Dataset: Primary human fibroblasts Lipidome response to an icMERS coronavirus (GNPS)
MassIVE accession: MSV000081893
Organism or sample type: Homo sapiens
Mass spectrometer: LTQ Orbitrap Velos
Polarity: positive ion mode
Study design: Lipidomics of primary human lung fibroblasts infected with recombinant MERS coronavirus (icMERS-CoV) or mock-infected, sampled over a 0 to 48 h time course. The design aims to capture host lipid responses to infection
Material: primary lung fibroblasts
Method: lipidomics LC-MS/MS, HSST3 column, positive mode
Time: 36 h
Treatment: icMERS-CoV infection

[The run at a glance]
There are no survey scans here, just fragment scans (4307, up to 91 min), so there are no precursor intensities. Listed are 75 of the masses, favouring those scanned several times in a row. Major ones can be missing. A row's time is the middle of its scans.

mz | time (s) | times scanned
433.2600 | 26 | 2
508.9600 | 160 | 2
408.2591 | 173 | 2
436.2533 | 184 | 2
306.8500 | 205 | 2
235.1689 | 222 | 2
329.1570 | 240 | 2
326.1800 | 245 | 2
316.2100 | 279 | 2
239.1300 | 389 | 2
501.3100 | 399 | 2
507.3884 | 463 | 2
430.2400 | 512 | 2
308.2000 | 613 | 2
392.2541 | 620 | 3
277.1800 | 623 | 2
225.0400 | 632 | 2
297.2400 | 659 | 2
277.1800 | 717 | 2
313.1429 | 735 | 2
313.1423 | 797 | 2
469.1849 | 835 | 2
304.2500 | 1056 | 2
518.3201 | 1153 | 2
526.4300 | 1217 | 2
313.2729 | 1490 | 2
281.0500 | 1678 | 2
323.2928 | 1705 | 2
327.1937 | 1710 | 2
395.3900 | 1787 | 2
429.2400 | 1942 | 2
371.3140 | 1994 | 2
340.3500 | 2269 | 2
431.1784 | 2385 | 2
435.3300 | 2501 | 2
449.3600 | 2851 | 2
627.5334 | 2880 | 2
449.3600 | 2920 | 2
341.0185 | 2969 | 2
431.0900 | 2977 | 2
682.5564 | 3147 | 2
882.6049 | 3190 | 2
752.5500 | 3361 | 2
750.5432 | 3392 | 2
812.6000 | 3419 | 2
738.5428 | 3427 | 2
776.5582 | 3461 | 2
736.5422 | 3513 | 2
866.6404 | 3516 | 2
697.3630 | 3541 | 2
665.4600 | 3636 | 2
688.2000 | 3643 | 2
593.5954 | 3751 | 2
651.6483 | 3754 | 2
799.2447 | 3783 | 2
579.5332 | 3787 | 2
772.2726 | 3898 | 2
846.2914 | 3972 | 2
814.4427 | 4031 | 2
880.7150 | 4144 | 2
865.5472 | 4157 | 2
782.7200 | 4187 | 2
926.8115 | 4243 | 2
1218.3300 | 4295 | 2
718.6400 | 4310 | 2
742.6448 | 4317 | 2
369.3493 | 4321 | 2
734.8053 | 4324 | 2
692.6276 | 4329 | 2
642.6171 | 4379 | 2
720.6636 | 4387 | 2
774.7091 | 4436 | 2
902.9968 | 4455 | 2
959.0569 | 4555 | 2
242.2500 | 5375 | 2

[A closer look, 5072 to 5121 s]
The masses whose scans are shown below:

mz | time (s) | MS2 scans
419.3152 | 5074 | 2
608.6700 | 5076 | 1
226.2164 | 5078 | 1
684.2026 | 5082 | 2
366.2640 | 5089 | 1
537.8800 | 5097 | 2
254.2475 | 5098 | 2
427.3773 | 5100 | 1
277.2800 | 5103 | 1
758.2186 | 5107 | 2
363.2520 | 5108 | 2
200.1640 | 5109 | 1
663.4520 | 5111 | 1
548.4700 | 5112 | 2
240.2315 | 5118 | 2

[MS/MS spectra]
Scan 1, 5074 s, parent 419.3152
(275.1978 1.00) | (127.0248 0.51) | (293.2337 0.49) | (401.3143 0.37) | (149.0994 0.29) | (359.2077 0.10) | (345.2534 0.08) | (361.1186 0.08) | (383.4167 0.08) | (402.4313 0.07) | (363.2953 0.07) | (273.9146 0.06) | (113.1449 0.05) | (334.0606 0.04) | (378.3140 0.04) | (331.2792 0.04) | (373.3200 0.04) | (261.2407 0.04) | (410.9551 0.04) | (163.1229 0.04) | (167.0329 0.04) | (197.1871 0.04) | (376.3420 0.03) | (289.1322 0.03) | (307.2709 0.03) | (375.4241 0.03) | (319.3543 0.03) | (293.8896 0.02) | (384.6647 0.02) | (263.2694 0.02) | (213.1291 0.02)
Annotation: Ion formula probably C26H43O4+. This scan alone may not settle the call. Some main peaks are unassigned, so the spectrum may be mixed.

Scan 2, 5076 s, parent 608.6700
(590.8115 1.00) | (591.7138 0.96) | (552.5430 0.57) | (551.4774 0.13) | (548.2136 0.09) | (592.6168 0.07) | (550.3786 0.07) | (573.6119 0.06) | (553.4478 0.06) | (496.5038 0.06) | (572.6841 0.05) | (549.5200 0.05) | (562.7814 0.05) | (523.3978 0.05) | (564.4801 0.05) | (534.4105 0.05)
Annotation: Likely inorganic or metal-containing ion. This scan alone may not settle the call.

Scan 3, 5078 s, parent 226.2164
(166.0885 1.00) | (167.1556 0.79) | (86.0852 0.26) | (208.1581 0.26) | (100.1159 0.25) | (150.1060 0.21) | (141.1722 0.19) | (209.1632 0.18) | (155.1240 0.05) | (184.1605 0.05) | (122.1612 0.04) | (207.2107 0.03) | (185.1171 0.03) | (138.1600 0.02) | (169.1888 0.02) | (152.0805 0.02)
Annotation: Ion formula probably C14H28NO+. This scan alone may not settle the call. Some main peaks are unassigned, so the spectrum may be mixed.

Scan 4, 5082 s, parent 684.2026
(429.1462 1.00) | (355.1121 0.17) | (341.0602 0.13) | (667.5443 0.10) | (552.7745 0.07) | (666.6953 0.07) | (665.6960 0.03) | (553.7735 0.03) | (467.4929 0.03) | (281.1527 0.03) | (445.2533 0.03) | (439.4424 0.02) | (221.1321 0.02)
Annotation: Likely siloxane background ion. This scan alone may not settle the call.

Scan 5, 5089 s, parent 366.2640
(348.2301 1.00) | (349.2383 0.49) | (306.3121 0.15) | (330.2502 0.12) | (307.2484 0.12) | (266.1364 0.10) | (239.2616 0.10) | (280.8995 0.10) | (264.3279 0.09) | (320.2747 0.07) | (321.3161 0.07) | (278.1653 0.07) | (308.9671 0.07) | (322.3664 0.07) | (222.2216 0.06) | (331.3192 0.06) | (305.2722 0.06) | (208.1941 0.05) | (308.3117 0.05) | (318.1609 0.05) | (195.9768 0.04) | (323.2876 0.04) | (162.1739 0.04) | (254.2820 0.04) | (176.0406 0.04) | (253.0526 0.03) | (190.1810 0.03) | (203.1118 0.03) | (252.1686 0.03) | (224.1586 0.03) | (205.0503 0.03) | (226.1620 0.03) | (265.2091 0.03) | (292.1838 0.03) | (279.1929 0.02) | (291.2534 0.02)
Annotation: Ion formula probably C21H36NO4+. This scan alone may not settle the call.
Assigned peaks: m/z 349.2383 C21H33O4+ loss of NH3; m/z 266.1364 C14H20NO4+; m/z 222.2216 C15H28N+

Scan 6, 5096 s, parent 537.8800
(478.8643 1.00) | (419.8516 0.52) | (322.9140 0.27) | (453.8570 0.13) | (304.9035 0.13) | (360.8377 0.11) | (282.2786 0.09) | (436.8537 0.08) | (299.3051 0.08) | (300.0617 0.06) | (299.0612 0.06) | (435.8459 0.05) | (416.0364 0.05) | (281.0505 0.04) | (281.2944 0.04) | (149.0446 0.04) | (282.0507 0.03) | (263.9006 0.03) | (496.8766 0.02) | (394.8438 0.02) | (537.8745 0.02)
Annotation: Likely inorganic or metal-containing ion.

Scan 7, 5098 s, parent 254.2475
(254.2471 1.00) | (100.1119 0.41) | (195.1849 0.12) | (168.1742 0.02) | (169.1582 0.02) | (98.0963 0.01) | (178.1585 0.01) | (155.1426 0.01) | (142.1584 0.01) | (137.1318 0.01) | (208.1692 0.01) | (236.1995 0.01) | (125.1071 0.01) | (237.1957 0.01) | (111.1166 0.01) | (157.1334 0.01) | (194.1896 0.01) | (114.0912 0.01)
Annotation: Likely formula C16H31NO ([M+H]+, ion C16H32NO+).
Assigned peaks: m/z 254.2471 C16H32NO+ precursor; m/z 168.1742 C11H22N+ loss of C5H10O; m/z 100.1119 C6H14N+

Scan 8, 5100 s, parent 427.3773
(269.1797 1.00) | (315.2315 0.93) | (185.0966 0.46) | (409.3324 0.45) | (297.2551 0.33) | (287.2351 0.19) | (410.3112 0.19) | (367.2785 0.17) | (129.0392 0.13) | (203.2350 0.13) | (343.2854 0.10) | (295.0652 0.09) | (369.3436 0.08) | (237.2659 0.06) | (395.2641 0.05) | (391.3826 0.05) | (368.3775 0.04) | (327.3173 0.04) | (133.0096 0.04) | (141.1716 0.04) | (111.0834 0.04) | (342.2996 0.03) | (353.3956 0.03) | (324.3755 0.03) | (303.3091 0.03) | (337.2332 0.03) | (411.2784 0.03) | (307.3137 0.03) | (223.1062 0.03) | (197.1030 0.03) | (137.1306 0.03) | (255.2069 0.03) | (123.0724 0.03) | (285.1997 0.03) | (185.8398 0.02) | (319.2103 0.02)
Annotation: Ion formula probably C26H51O4+. This scan alone may not settle the call. Some main peaks are unassigned, so the spectrum may be mixed.

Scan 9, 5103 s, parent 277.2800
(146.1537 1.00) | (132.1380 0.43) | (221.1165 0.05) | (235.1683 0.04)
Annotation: No formula scored well. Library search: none.

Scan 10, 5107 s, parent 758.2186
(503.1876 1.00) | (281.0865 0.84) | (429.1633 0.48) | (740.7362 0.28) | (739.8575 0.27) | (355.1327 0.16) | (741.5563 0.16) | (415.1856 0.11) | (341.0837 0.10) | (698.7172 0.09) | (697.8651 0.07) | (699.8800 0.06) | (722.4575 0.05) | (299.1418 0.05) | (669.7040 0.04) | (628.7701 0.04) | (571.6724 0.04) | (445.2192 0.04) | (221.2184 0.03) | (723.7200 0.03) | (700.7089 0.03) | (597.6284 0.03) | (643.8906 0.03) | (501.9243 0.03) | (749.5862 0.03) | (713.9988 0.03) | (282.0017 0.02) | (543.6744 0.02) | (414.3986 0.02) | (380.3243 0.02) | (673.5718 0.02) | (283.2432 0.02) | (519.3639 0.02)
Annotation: Likely siloxane background ion. This scan alone may not settle the call.

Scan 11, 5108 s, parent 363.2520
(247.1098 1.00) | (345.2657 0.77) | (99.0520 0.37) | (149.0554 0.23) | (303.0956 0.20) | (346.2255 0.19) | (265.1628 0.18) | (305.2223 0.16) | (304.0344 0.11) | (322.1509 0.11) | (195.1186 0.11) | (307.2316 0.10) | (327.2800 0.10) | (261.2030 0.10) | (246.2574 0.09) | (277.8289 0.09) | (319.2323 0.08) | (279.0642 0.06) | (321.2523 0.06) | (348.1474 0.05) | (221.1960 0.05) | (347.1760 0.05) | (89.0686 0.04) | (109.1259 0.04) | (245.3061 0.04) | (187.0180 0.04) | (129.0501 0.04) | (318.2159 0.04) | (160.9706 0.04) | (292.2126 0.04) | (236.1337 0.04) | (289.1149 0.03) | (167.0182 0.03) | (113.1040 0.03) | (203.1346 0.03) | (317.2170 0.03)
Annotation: Composition C22H35O4+; not identified further. This scan alone may not settle the call. Some main peaks are unassigned, so the spectrum may be mixed.

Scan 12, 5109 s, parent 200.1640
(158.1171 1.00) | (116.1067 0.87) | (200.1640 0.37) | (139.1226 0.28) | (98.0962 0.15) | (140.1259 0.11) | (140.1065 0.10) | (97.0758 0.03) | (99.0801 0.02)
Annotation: Likely formula C11H21NO2 ([M+H]+, ion C11H22NO2+).
Assigned peaks: m/z 200.1640 C11H22NO2+ precursor; m/z 158.1171 C8H16NO2+ loss of C3H6; m/z 140.1065 C8H14NO+ loss of C3H8O; m/z 116.1067 C6H14NO+ loss of C5H8O; m/z 98.0962 C6H12N+

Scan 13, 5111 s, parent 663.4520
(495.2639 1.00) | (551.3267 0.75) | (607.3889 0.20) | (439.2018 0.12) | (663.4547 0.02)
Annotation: [M+H]+ of C42H63O4P; probably Tris(2,4-di-tert-butylphenyl)phosphate, CC(C)(C)c1ccc(OP(=O)(Oc2ccc(C(C)(C)C)cc2C(C)(C)C)Oc2ccc(C(C)(C)C)cc2C(C)(C)C)c(C(C)(C)C)c1 or a near isomer.
Possible structures for C42H63O4P [M+H]+ (probability): Tris(2,4-di-tert-butylphenyl)phosphate, CC(C)(C)c1ccc(OP(=O)(Oc2ccc(C(C)(C)C)cc2C(C)(C)C)Oc2ccc(C(C)(C)C)cc2C(C)(C)C)c(C(C)(C)C)c1 49%; tris(3,5-ditert-butylphenyl) phosphate, CC(C)(C)c1cc(OP(=O)(Oc2cc(C(C)(C)C)cc(C(C)(C)C)c2)Oc2cc(C(C)(C)C)cc(C(C)(C)C)c2)cc(C(C)(C)C)c1 4%; something else 47%
Assigned peaks: m/z 663.4547 C42H64O4P+ precursor; m/z 607.3889 C38H56O4P+ loss of C4H8; m/z 551.3267 C34H48O4P+; m/z 495.2639 C30H40O4P+; m/z 439.2018 C26H32O4P+

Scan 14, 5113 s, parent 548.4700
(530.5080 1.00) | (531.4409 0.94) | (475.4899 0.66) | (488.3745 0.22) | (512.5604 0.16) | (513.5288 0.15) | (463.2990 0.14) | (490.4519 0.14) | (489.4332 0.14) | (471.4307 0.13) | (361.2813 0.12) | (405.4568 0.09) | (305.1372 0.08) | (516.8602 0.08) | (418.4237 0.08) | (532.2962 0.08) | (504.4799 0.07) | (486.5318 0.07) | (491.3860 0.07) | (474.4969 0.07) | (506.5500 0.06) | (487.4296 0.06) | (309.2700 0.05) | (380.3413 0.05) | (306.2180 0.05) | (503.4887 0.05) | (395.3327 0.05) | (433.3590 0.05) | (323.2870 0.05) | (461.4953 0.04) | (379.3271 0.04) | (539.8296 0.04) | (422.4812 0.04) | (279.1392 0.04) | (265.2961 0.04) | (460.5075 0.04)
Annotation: Ion formula probably C34H62NO4+. This scan alone may not settle the call.

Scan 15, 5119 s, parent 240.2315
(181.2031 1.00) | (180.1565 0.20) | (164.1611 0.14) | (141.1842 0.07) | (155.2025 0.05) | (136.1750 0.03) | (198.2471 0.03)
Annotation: Composition C15H30NO+; not identified further. This scan alone may not settle the call. Some main peaks are unassigned, so the spectrum may be mixed.

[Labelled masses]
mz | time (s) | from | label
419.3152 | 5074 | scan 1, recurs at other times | tentatively C26H43O4+ (the spectrum may be mixed) (perhaps background, or a peak's tail)
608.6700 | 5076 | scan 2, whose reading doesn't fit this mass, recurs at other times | unknown (perhaps background, or a peak's tail)
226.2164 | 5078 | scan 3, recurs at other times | tentatively C14H28NO+ (the spectrum may be mixed) (perhaps background, or a peak's tail)
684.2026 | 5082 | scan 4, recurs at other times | probably a siloxane background ion (perhaps background, or a peak's tail)
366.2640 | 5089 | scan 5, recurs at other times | tentatively C21H36NO4+ (perhaps background, or a peak's tail)
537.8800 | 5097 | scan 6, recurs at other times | probably an inorganic or metal-containing ion (perhaps background, or a peak's tail)
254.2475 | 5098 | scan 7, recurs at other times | probably C16H31NO [M+H]+ (perhaps background, or a peak's tail)
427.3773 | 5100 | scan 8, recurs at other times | tentatively C26H51O4+ (the spectrum may be mixed) (perhaps background, or a peak's tail)
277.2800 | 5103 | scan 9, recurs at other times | unknown (perhaps background, or a peak's tail)
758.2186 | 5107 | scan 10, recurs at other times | probably a siloxane background ion (perhaps background, or a peak's tail)
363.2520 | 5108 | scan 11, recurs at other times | probably C22H35O4+ (the spectrum may be mixed) (perhaps background, or a peak's tail)
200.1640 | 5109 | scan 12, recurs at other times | probably C11H21NO2 [M+H]+ (perhaps background, or a peak's tail)
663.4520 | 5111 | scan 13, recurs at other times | likely Tris(2,4-di-tert-butylphenyl)phosphate or an isomer, C42H63O4P [M+H]+, usually a lab contaminant (perhaps background, or a peak's tail)
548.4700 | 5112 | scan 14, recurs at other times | tentatively C34H62NO4+ (perhaps background, or a peak's tail)
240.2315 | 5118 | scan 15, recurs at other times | probably C15H30NO+ (the spectrum may be mixed) (perhaps background, or a peak's tail)